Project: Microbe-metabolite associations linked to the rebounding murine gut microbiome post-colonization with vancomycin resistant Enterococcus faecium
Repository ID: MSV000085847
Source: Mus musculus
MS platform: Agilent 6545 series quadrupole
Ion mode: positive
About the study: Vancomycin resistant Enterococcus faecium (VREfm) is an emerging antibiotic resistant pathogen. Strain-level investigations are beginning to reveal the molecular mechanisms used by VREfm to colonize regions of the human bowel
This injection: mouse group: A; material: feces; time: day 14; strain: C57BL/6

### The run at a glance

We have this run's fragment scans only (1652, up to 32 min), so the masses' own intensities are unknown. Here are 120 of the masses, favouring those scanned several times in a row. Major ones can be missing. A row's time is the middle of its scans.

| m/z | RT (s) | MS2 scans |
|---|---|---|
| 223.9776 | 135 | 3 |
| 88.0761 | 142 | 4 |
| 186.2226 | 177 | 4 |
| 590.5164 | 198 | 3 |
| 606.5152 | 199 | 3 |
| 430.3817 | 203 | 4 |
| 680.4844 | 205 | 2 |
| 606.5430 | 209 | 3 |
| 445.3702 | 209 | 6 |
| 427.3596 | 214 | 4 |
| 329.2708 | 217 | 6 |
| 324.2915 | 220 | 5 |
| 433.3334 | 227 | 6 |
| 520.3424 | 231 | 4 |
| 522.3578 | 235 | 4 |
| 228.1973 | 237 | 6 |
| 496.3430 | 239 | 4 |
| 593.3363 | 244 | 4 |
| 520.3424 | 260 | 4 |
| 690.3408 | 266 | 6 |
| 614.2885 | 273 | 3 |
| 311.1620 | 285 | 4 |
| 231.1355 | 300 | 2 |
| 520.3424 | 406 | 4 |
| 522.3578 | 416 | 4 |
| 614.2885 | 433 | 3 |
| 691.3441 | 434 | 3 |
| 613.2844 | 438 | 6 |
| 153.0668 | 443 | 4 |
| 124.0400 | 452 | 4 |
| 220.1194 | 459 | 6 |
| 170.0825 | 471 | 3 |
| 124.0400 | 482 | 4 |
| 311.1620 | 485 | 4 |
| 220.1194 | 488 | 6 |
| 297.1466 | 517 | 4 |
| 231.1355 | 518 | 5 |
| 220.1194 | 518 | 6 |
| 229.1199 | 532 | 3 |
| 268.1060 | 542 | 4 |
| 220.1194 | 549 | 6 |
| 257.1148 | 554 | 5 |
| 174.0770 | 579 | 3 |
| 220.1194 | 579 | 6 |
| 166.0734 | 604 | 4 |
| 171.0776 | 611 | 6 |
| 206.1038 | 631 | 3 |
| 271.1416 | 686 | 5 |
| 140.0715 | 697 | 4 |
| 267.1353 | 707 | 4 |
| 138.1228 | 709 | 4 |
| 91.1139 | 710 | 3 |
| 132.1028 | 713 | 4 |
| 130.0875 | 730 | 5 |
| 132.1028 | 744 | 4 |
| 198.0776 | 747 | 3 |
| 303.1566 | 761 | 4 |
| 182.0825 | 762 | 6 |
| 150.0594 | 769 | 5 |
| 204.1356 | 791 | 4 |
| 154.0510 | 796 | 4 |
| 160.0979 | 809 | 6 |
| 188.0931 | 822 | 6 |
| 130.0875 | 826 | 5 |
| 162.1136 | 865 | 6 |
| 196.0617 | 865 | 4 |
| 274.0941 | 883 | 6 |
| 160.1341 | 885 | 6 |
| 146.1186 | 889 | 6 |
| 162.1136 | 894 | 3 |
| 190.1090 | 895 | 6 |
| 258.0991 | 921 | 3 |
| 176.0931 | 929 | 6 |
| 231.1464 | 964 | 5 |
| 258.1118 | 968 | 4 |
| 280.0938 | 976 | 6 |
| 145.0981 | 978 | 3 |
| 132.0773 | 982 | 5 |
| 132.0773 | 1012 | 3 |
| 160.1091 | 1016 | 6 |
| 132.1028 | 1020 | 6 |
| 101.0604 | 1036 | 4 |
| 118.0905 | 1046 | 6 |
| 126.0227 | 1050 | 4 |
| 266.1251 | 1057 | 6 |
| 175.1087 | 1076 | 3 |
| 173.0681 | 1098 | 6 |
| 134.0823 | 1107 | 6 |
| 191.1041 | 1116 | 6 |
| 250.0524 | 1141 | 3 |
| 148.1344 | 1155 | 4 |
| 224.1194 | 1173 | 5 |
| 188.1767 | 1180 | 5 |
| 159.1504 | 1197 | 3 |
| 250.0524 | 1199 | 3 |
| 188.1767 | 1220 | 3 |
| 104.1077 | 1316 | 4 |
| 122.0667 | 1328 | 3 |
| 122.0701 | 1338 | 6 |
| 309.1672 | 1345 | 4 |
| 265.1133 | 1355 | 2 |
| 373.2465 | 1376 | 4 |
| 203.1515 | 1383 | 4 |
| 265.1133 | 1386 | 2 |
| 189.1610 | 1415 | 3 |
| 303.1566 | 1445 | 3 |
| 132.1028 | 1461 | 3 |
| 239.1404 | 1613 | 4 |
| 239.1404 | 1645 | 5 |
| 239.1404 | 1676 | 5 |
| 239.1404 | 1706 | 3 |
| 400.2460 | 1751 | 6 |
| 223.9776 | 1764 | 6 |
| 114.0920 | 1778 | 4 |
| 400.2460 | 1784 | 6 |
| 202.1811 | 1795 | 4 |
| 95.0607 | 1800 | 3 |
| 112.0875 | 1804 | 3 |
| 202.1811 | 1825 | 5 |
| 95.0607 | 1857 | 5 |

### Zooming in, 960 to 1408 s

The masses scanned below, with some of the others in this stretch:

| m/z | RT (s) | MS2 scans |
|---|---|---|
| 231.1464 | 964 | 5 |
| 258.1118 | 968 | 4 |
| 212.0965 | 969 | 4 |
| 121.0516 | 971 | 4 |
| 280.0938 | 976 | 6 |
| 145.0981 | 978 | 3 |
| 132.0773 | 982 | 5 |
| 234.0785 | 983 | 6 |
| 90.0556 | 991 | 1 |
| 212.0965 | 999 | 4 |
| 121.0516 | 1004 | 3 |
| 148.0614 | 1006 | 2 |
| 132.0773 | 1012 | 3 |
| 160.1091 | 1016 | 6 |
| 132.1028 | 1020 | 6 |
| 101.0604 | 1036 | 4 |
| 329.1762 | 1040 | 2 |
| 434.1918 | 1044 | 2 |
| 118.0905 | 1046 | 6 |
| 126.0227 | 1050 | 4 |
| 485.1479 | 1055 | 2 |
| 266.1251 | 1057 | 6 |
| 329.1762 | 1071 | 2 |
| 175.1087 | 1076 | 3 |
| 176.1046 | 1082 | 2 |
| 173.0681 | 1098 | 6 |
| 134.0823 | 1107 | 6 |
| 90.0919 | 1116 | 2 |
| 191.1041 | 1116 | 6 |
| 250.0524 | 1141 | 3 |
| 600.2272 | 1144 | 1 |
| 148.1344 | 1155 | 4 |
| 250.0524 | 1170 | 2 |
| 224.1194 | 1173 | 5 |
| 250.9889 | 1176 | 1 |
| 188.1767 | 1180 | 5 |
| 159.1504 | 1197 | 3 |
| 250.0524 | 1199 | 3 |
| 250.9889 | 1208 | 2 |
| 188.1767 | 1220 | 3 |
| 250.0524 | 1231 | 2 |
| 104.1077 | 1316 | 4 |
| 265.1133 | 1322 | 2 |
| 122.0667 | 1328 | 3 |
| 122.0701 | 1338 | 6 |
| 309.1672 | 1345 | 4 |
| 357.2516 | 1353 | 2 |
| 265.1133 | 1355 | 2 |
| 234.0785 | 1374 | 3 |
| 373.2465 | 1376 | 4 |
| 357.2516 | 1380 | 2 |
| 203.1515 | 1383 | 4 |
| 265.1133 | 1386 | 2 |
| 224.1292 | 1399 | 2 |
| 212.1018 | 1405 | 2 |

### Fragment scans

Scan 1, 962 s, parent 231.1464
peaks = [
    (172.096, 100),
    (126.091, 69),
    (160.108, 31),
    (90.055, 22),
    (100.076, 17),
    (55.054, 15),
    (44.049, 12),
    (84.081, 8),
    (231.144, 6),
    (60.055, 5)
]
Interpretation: C9H19N4O3+; most likely C9H18N4O3 as [M+H]+. No structure assigned. (p = 0.99).
Fragment ions: 231.144 C9H19N4O3+ (precursor); 172.096 C8H14NO3+; 160.108 C6H14N3O2+; 126.091 C7H12NO+; 100.076 C5H10NO+; 90.055 C3H8NO2+; 84.081 C5H10N+; 55.054 C4H7+; 44.049 C2H6N+
Structure candidates for C9H18N4O3 [M+H]+, most likely first: CC(NC(=O)CCCCN=C(N)N)C(=O)O (in silico) (19%); not listed (81%)

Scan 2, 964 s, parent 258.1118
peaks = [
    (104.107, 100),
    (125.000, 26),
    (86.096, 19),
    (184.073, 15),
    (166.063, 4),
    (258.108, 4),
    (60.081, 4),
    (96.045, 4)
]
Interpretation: [M+H]+, C8H20NO6P, C[N+](C)(C)CCOP(=O)([O-])OCC(O)CO, Glycero-3-phosphocholine [level 2].
Fragment ions: 258.108 C8H21NO6P+ (precursor); 184.073 C5H15NO4P+; 166.063 C5H13NO3P+; 125.000 C2H6O4P+; 104.107 C5H14NO+; 86.096 C5H12N+; 60.081 C3H10N+

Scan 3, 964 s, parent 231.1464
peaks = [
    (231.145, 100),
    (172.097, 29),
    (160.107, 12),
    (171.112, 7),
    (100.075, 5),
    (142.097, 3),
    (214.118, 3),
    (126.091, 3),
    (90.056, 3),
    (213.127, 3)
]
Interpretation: C9H19N4O3+; most likely C9H18N4O3 as [M+H]+. No structure assigned. (p = 0.98).
Fragment ions: 231.145 C9H19N4O3+ (precursor); 214.118 C9H16N3O3+; 172.097 C8H14NO3+; 171.112 C8H15N2O2+; 160.107 C6H14N3O2+; 142.097 C6H12N3O+; 126.091 C7H12NO+; 100.075 C5H10NO+; 90.056 C3H8NO2+
Structure candidates for C9H18N4O3 [M+H]+, most likely first: CC(NC(=O)CCCCN=C(N)N)C(=O)O (in silico) (20%); not listed (80%)

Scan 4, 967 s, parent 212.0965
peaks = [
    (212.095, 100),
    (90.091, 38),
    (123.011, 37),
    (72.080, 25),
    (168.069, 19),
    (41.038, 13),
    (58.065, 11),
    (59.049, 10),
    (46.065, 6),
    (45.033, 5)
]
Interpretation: The ion is C7H18NO4S+. (p = 1.00).
Fragment ions: 212.095 C7H18NO4S+ (precursor); 168.069 C5H14NO3S+; 123.011 C3H7O3S+; 90.091 C4H12NO+; 72.080 C4H10N+; 59.049 C3H7O+; 58.065 C3H8N+; 46.065 C2H8N+; 45.033 C2H5O+; 41.038 C3H5+

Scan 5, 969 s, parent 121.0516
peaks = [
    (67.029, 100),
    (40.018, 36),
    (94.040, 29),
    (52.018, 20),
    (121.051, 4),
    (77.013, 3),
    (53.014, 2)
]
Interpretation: Level 2: Purine | C5H4N4 | [M+H]+ | c1ncc2nc[nH]c2n1.
Fragment ions: 121.051 C5H5N4+ (precursor); 94.040 C4H4N3+; 67.029 C3H3N2+; 52.018 C3H2N+; 40.018 C2H2N+

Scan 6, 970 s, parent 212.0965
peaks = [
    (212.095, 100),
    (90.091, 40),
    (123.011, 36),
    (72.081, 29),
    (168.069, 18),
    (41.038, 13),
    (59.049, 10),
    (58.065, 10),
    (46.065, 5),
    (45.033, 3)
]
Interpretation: The ion is C7H18NO4S+. (p = 1.00).
Fragment ions: 212.095 C7H18NO4S+ (precursor); 168.069 C5H14NO3S+; 123.011 C3H7O3S+; 90.091 C4H12NO+; 72.081 C4H10N+; 59.049 C3H7O+; 58.065 C3H8N+; 46.065 C2H8N+; 45.033 C2H5O+; 41.038 C3H5+

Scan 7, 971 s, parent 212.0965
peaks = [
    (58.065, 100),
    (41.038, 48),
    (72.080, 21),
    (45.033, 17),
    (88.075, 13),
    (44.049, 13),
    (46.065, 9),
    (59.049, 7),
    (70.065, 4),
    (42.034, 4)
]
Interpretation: The ion is C7H18NO4S+. (p = 0.98).
Fragment ions: 88.075 C4H10NO+; 72.080 C4H10N+; 70.065 C4H8N+; 59.049 C3H7O+; 58.065 C3H8N+; 46.065 C2H8N+; 45.033 C2H5O+; 44.049 C2H6N+; 41.038 C3H5+

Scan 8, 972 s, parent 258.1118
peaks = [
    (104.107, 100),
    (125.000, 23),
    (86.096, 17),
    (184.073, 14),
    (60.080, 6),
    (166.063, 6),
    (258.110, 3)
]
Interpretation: Level 2: Glycero-3-phosphocholine | C8H20NO6P | [M+H]+ | OCC(O)COP(=O)([O-])OCC[N+](C)(C)C.
Fragment ions: 258.110 C8H21NO6P+ (precursor); 184.073 C5H15NO4P+; 166.063 C5H13NO3P+; 125.000 C2H6O4P+; 104.107 C5H14NO+; 86.096 C5H12N+; 60.080 C3H10N+

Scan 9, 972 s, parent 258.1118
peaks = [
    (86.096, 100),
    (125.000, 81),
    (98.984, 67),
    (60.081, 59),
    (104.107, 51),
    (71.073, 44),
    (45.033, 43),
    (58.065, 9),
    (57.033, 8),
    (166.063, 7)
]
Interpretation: Putatively Glycero-3-phosphocholine (C8H20NO6P, [M+H]+): C[N+](C)(C)CCOP(=O)([O-])OCC(O)CO.
Fragment ions: 166.063 C5H13NO3P+; 125.000 C2H6O4P+; 104.107 C5H14NO+ choline; 98.984 H4O4P+; 86.096 C5H12N+; 60.081 C3H10N+ protonated trimethylamine; 58.065 C3H8N+ dimethyliminium; 57.033 C3H5O+; 45.033 C2H5O+

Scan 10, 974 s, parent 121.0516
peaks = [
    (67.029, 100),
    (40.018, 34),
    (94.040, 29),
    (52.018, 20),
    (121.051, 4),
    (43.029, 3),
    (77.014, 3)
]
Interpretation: C5H4N4, seen as [M+H]+. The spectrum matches Purine, c1nc2cncnc2[nH]1 (MSI level 2).
Fragment ions: 121.051 C5H5N4+ (precursor); 94.040 C4H4N3+; 67.029 C3H3N2+; 52.018 C3H2N+; 40.018 C2H2N+

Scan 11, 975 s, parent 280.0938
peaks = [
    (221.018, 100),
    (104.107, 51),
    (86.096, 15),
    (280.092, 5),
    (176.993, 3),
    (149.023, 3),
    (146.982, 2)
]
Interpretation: Glycero-3-phosphocholine, C[N+](C)(C)CCOP(=O)([O-])OCC(O)CO; C8H20NO6P, [M+Na]+. No standard was run. (p = 0.98).
Fragment ions: 280.092 C8H20NNaO6P+ (precursor); 221.018 C5H11NaO6P+; 104.107 C5H14NO+ choline; 86.096 C5H12N+
Structure candidates for C8H20NO6P [M+Na]+, most likely first: Glycero-3-phosphocholine, C[N+](C)(C)CCOP(=O)([O-])OCC(O)CO (98%); not listed (2%)

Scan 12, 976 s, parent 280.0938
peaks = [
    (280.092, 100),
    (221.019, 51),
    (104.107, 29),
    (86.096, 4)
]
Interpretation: Glycero-3-phosphocholine, C[N+](C)(C)CCOP(=O)([O-])OCC(O)CO; C8H20NO6P, [M+Na]+. No standard was run. (p = 0.98).
Fragment ions: 280.092 C8H20NNaO6P+ (precursor); 221.019 C5H11NaO6P+; 104.107 C5H14NO+ choline; 86.096 C5H12N+
Structure candidates for C8H20NO6P [M+Na]+, most likely first: Glycero-3-phosphocholine, C[N+](C)(C)CCOP(=O)([O-])OCC(O)CO (98%); not listed (2%)

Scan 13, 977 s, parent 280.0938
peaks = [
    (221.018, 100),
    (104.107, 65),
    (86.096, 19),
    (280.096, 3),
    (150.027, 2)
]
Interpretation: Glycero-3-phosphocholine, C[N+](C)(C)CCOP(=O)([O-])OCC(O)CO; C8H20NO6P, [M+Na]+. No standard was run. (p = 0.98).
Fragment ions: 221.018 C5H11NaO6P+; 104.107 C5H14NO+ choline; 86.096 C5H12N+
Structure candidates for C8H20NO6P [M+Na]+, most likely first: Glycero-3-phosphocholine, C[N+](C)(C)CCOP(=O)([O-])OCC(O)CO (98%); not listed (2%)

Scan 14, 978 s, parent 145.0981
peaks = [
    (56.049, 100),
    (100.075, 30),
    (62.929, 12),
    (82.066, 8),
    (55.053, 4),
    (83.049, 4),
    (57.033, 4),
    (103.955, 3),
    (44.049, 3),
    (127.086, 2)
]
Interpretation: The ion is C6H13N2O2+. (p = 1.00).
Fragment ions: 100.075 C5H10NO+; 82.066 C5H8N+; 56.049 C3H6N+; 55.053 C4H7+

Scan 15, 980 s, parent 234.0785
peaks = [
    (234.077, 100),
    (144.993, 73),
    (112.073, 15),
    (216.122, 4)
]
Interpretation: C7H17NNaO4S+; most likely C7H17NO4S as [M+Na]+. No structure assigned. (p = 0.99).
Fragment ions: 234.077 C7H17NNaO4S+ (precursor); 144.993 C3H6NaO3S+; 112.073 C4H11NNaO+
Structure candidates for C7H17NO4S [M+Na]+, most likely first: C[N+](C)(CCO)CCCS(=O)(=O)[O-] (50%); not listed (50%)

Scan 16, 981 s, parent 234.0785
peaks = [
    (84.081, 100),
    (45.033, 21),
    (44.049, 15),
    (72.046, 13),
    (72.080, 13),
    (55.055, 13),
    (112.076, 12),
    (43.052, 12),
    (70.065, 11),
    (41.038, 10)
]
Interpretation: The ion is C7H17NNaO4S+. Another ion of the same compound would help confirm this. (p = 0.96).
Fragment ions: 112.076 C6H10NO+; 84.081 C5H10N+; 72.080 C4H10N+; 70.065 C4H8N+; 55.055 C4H7+; 45.033 C2H5O+; 44.049 C2H6N+; 41.038 C3H5+

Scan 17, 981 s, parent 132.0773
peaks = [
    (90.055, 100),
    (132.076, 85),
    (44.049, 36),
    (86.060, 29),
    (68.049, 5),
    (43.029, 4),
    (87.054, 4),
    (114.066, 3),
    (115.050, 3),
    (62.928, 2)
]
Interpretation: Putatively Creatine (C4H9N3O2, [M+H]+): CN(CC(=O)O)C(=N)N.
Fragment ions: 132.076 C4H10N3O2+ (precursor); 115.050 C4H7N2O2+; 114.066 C4H8N3O+; 90.055 C3H8NO2+; 87.054 C3H7N2O+; 44.049 C2H6N+

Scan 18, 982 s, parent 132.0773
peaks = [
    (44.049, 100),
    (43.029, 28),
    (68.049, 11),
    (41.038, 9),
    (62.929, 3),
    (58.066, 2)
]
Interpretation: C4H10N3O2+; most likely C4H9N3O2 as [M+H]+. No structure assigned. (p = 0.99). Likely class: Carboxylic acids and derivatives.
Fragment ions: 44.049 C2H6N+; 41.038 C3H5+
Structure candidates for C4H9N3O2 [M+H]+, most likely first: Creatine, CN(CC(=O)O)C(=N)N (39%); not listed (61%)

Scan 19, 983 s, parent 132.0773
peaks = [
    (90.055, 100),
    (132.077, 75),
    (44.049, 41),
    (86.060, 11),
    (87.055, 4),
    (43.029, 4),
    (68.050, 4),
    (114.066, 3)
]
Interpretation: C4H9N3O2, seen as [M+H]+. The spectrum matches Creatine, CN(CC(=O)O)C(=N)N (MSI level 2).
Fragment ions: 132.077 C4H10N3O2+ (precursor); 114.066 C4H8N3O+; 90.055 C3H8NO2+; 87.055 C3H7N2O+; 44.049 C2H6N+

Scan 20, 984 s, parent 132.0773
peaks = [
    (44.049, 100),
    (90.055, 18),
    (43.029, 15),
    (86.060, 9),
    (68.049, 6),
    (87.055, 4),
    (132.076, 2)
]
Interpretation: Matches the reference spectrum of Creatine. Formula C4H9N3O2, ion [M+H]+, structure CN(CC(=O)O)C(=N)N.
Fragment ions: 132.076 C4H10N3O2+ (precursor); 90.055 C3H8NO2+; 87.055 C3H7N2O+; 44.049 C2H6N+

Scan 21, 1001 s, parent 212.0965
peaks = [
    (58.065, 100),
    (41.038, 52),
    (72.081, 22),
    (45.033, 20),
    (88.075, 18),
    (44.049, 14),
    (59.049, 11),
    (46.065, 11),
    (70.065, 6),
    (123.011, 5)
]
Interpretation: The ion is C7H18NO4S+. (p = 0.98). Likely class: Organic sulfonic acids and derivatives.
Fragment ions: 123.011 C3H7O3S+; 88.075 C4H10NO+; 72.081 C4H10N+; 70.065 C4H8N+; 59.049 C3H7O+; 58.065 C3H8N+; 46.065 C2H8N+; 45.033 C2H5O+; 44.049 C2H6N+; 41.038 C3H5+

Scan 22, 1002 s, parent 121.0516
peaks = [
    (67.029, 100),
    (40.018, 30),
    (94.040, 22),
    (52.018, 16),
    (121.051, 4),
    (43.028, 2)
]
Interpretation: [M+H]+, C5H4N4, c1ncc2nc[nH]c2n1, Purine [level 2].
Fragment ions: 121.051 C5H5N4+ (precursor); 94.040 C4H4N3+; 67.029 C3H3N2+; 52.018 C3H2N+; 40.018 C2H2N+

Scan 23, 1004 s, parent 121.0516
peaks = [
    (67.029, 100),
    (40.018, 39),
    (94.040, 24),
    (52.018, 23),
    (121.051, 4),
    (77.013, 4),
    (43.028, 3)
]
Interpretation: Putatively Purine (C5H4N4, [M+H]+): c1ncc2nc[nH]c2n1.
Fragment ions: 121.051 C5H5N4+ (precursor); 94.040 C4H4N3+; 67.029 C3H3N2+; 52.018 C3H2N+; 40.018 C2H2N+

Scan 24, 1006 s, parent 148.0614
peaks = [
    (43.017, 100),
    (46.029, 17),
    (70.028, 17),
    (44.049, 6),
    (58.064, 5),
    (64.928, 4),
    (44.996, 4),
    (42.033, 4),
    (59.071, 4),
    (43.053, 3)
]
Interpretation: C5H10NO4+; most likely C5H9NO4 as [M+H]+. No structure assigned. (p = 0.98).
Fragment ions: 70.028 C3H4NO+; 58.064 C3H8N+; 46.029 CH4NO+; 44.049 C2H6N+; 43.017 C2H3O+
Structure candidates for C5H9NO4 [M+H]+, most likely first: 3-Aminopentanedioic acid, NC(CC(=O)O)CC(=O)O (21%); COC(=O)CC(N)C(=O)O (5%); not listed (74%)

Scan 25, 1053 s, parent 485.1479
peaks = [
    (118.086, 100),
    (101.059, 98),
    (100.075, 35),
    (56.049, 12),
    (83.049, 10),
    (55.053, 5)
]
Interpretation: Ranked ion formulas (unconfirmed): C26H21N4O6+, score 0.12. By mass alone: 118.086 C5H12NO2+, 101.059 C5H9O2+, 100.075 C5H10NO+, 83.049 C5H7O+, 56.049 C3H6N+.

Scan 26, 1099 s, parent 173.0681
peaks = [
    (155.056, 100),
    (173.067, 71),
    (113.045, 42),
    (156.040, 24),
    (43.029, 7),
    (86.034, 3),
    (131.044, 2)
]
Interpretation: C5H9N4O3+; most likely C5H8N4O3 as [M+H]+. No structure assigned. (p = 0.89).
Fragment ions: 173.067 C5H9N4O3+ (precursor); 156.040 C5H6N3O3+; 155.056 C5H7N4O2+

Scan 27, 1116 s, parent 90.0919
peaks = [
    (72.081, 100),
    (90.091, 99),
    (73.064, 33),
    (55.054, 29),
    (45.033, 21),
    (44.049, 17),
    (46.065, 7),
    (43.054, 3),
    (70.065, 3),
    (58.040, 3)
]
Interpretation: [M+H]+ of C4H11NO; best candidate, uncertain: Dimethylethanolamine, CN(C)CCO. (p = 0.55).
Fragment ions: 90.091 C4H12NO+ (precursor); 73.064 C4H9O+; 72.081 C4H10N+; 55.054 C4H7+; 46.065 C2H8N+; 45.033 C2H5O+; 44.049 C2H6N+
Structure candidates for C4H11NO [M+H]+, most likely first: Dimethylethanolamine, CN(C)CCO (55%); 3-aminobutan-2-ol, CC(N)C(C)O (15%); not listed (30%)

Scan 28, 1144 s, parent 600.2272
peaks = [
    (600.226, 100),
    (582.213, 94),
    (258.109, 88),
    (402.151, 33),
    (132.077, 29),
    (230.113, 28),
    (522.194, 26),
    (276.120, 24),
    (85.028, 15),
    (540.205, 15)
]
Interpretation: Neutral losses: H2O to 582.213. By mass alone: 85.028 C4H5O2+.

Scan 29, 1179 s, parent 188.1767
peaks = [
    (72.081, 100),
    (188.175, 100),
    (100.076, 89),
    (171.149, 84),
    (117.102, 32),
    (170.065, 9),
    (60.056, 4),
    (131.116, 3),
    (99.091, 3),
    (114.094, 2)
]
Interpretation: Likely N8-Acetylspermidine, CC(=O)NCCCCNCCCN or a close isomer (C9H21N3O, [M+H]+). (p = 0.71).
Fragment ions: 188.175 C9H22N3O+ (precursor); 171.149 C9H19N2O+; 117.102 C5H13N2O+; 100.076 C5H10NO+; 72.081 C4H10N+

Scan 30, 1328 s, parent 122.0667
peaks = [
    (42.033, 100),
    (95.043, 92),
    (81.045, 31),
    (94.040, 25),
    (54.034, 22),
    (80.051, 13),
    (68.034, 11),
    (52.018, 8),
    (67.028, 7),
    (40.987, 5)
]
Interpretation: Neutral losses: 3 H2O to 68.034. By mass alone: 54.034 C3H4N+, 42.033 C2H4N+.

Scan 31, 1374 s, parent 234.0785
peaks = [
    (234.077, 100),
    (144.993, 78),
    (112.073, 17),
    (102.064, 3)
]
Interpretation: C7H17NNaO4S+; most likely C7H17NO4S as [M+Na]+. No structure assigned. (p = 0.87).
Fragment ions: 234.077 C7H17NNaO4S+ (precursor); 144.993 C3H6NaO3S+; 112.073 C4H11NNaO+
Structure candidates for C7H17NO4S [M+Na]+, most likely first: C[N+](C)(CCO)CCCS(=O)(=O)[O-] (50%); not listed (50%)

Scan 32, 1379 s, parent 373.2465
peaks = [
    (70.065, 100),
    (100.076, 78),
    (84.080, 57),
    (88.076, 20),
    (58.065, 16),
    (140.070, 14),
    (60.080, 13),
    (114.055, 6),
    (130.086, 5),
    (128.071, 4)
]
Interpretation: Best ion formula, uncertain: C17H33N4O5+. (p = 0.60).
Fragment ions: 140.070 C7H10NO2+; 130.086 C6H12NO2+; 128.071 C6H10NO2+; 114.055 C5H8NO2+; 100.076 C5H10NO+; 88.076 C4H10NO+; 84.080 C5H10N+; 70.065 C4H8N+; 60.080 C3H10N+; 58.065 C3H8N+

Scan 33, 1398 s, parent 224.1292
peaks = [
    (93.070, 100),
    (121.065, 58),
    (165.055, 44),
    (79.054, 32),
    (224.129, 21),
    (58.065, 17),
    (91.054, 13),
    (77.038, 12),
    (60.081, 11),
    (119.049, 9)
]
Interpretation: The ion is C12H18NO3+. (p = 1.00).
Fragment ions: 224.129 C12H18NO3+ (precursor); 165.055 C9H9O3+; 121.065 C8H9O+; 119.049 C8H7O+; 93.070 C7H9+; 91.054 C7H7+; 79.054 C6H7+; 77.038 C6H5+; 60.081 C3H10N+; 58.065 C3H8N+
Structure candidates for C12H18NO3 [M]+, most likely first: tyrosine betaine, C[N+](C)(C)C(Cc1ccc(O)cc1)C(=O)O (10%); C[N+](C)(C)CC(OC(=O)O)c1ccccc1 (in silico) (5%); not listed (85%)

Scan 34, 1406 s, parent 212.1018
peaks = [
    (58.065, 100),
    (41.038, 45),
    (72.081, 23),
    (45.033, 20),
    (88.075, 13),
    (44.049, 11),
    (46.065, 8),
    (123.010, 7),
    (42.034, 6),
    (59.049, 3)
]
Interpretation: Ranked ion formulas (unconfirmed): C7H15N3NaO3+, score 0.10. By mass alone: 88.075 C4H10NO+, 72.081 C4H10N+, 58.065 C3H8N+, 46.065 C2H8N+, 45.033 C2H5O+, 44.049 C2H6N+, 42.034 C2H4N+, 41.038 C3H5+.

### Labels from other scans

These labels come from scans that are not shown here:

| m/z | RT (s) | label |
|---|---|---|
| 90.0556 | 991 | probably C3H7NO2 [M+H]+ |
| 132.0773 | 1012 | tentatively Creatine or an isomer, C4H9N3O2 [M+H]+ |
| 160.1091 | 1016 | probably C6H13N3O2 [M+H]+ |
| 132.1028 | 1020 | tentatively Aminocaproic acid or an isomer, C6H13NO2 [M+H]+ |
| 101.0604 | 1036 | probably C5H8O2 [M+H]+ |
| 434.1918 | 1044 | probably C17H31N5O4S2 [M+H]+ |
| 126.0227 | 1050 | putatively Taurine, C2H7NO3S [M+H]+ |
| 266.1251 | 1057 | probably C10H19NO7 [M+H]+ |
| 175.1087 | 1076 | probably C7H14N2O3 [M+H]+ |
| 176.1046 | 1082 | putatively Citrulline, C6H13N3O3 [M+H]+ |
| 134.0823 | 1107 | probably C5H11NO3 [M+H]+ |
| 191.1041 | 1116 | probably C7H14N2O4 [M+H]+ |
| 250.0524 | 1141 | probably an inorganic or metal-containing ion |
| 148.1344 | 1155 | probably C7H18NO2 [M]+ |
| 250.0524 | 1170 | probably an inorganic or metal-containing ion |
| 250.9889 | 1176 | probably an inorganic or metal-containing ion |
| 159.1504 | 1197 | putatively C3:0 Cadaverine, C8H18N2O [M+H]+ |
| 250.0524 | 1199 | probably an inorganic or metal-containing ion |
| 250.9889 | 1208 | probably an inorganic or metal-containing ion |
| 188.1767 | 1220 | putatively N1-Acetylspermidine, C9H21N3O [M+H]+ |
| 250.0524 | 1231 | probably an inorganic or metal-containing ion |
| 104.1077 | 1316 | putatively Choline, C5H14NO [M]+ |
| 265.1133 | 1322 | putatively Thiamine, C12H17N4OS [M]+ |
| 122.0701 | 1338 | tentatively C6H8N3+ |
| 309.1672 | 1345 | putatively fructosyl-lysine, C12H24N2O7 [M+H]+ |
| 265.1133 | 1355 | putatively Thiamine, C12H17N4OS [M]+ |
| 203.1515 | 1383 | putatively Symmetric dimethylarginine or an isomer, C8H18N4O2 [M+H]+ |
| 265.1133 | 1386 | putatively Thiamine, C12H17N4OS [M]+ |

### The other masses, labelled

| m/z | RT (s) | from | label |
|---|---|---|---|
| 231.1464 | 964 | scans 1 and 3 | probably C9H18N4O3 [M+H]+ |
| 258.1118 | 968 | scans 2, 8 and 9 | putatively Glycero-3-phosphocholine, C8H20NO6P [M+H]+ |
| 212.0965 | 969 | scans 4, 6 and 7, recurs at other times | C7H18NO4S+ (perhaps background, or a peak's tail) |
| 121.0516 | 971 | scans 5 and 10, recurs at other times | putatively Purine, C5H4N4 [M+H]+ (perhaps background, or a peak's tail) |
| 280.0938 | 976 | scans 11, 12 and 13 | Glycero-3-phosphocholine, C8H20NO6P [M+Na]+ |
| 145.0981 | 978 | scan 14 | C6H13N2O2+ |
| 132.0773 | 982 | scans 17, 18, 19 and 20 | putatively Creatine, C4H9N3O2 [M+H]+ |
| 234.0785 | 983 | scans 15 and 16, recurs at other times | probably C7H17NO4S [M+Na]+ (perhaps background, or a peak's tail) |
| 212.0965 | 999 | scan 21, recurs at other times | C7H18NO4S+ (perhaps background, or a peak's tail) |
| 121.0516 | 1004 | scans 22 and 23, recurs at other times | putatively Purine, C5H4N4 [M+H]+ (perhaps background, or a peak's tail) |
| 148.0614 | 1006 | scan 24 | probably C5H9NO4 [M+H]+ |
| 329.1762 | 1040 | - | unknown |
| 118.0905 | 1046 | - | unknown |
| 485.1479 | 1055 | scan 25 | unknown |
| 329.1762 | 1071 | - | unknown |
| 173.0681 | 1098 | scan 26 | probably C5H8N4O3 [M+H]+ |
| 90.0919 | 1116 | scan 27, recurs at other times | tentatively Dimethylethanolamine, C4H11NO [M+H]+ (perhaps background, or a peak's tail) |
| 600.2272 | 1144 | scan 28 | unknown |
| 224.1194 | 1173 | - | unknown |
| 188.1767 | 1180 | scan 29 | likely N8-Acetylspermidine or an isomer, C9H21N3O [M+H]+ |
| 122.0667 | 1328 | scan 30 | unknown |
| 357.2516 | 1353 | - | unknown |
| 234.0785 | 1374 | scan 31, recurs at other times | probably C7H17NO4S [M+Na]+ (perhaps background, or a peak's tail) |
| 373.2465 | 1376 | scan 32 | tentatively C17H33N4O5+ |
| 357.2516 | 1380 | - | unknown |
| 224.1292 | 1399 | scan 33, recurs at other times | C12H18NO3+ (perhaps background, or a peak's tail) |
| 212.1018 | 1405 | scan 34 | unknown |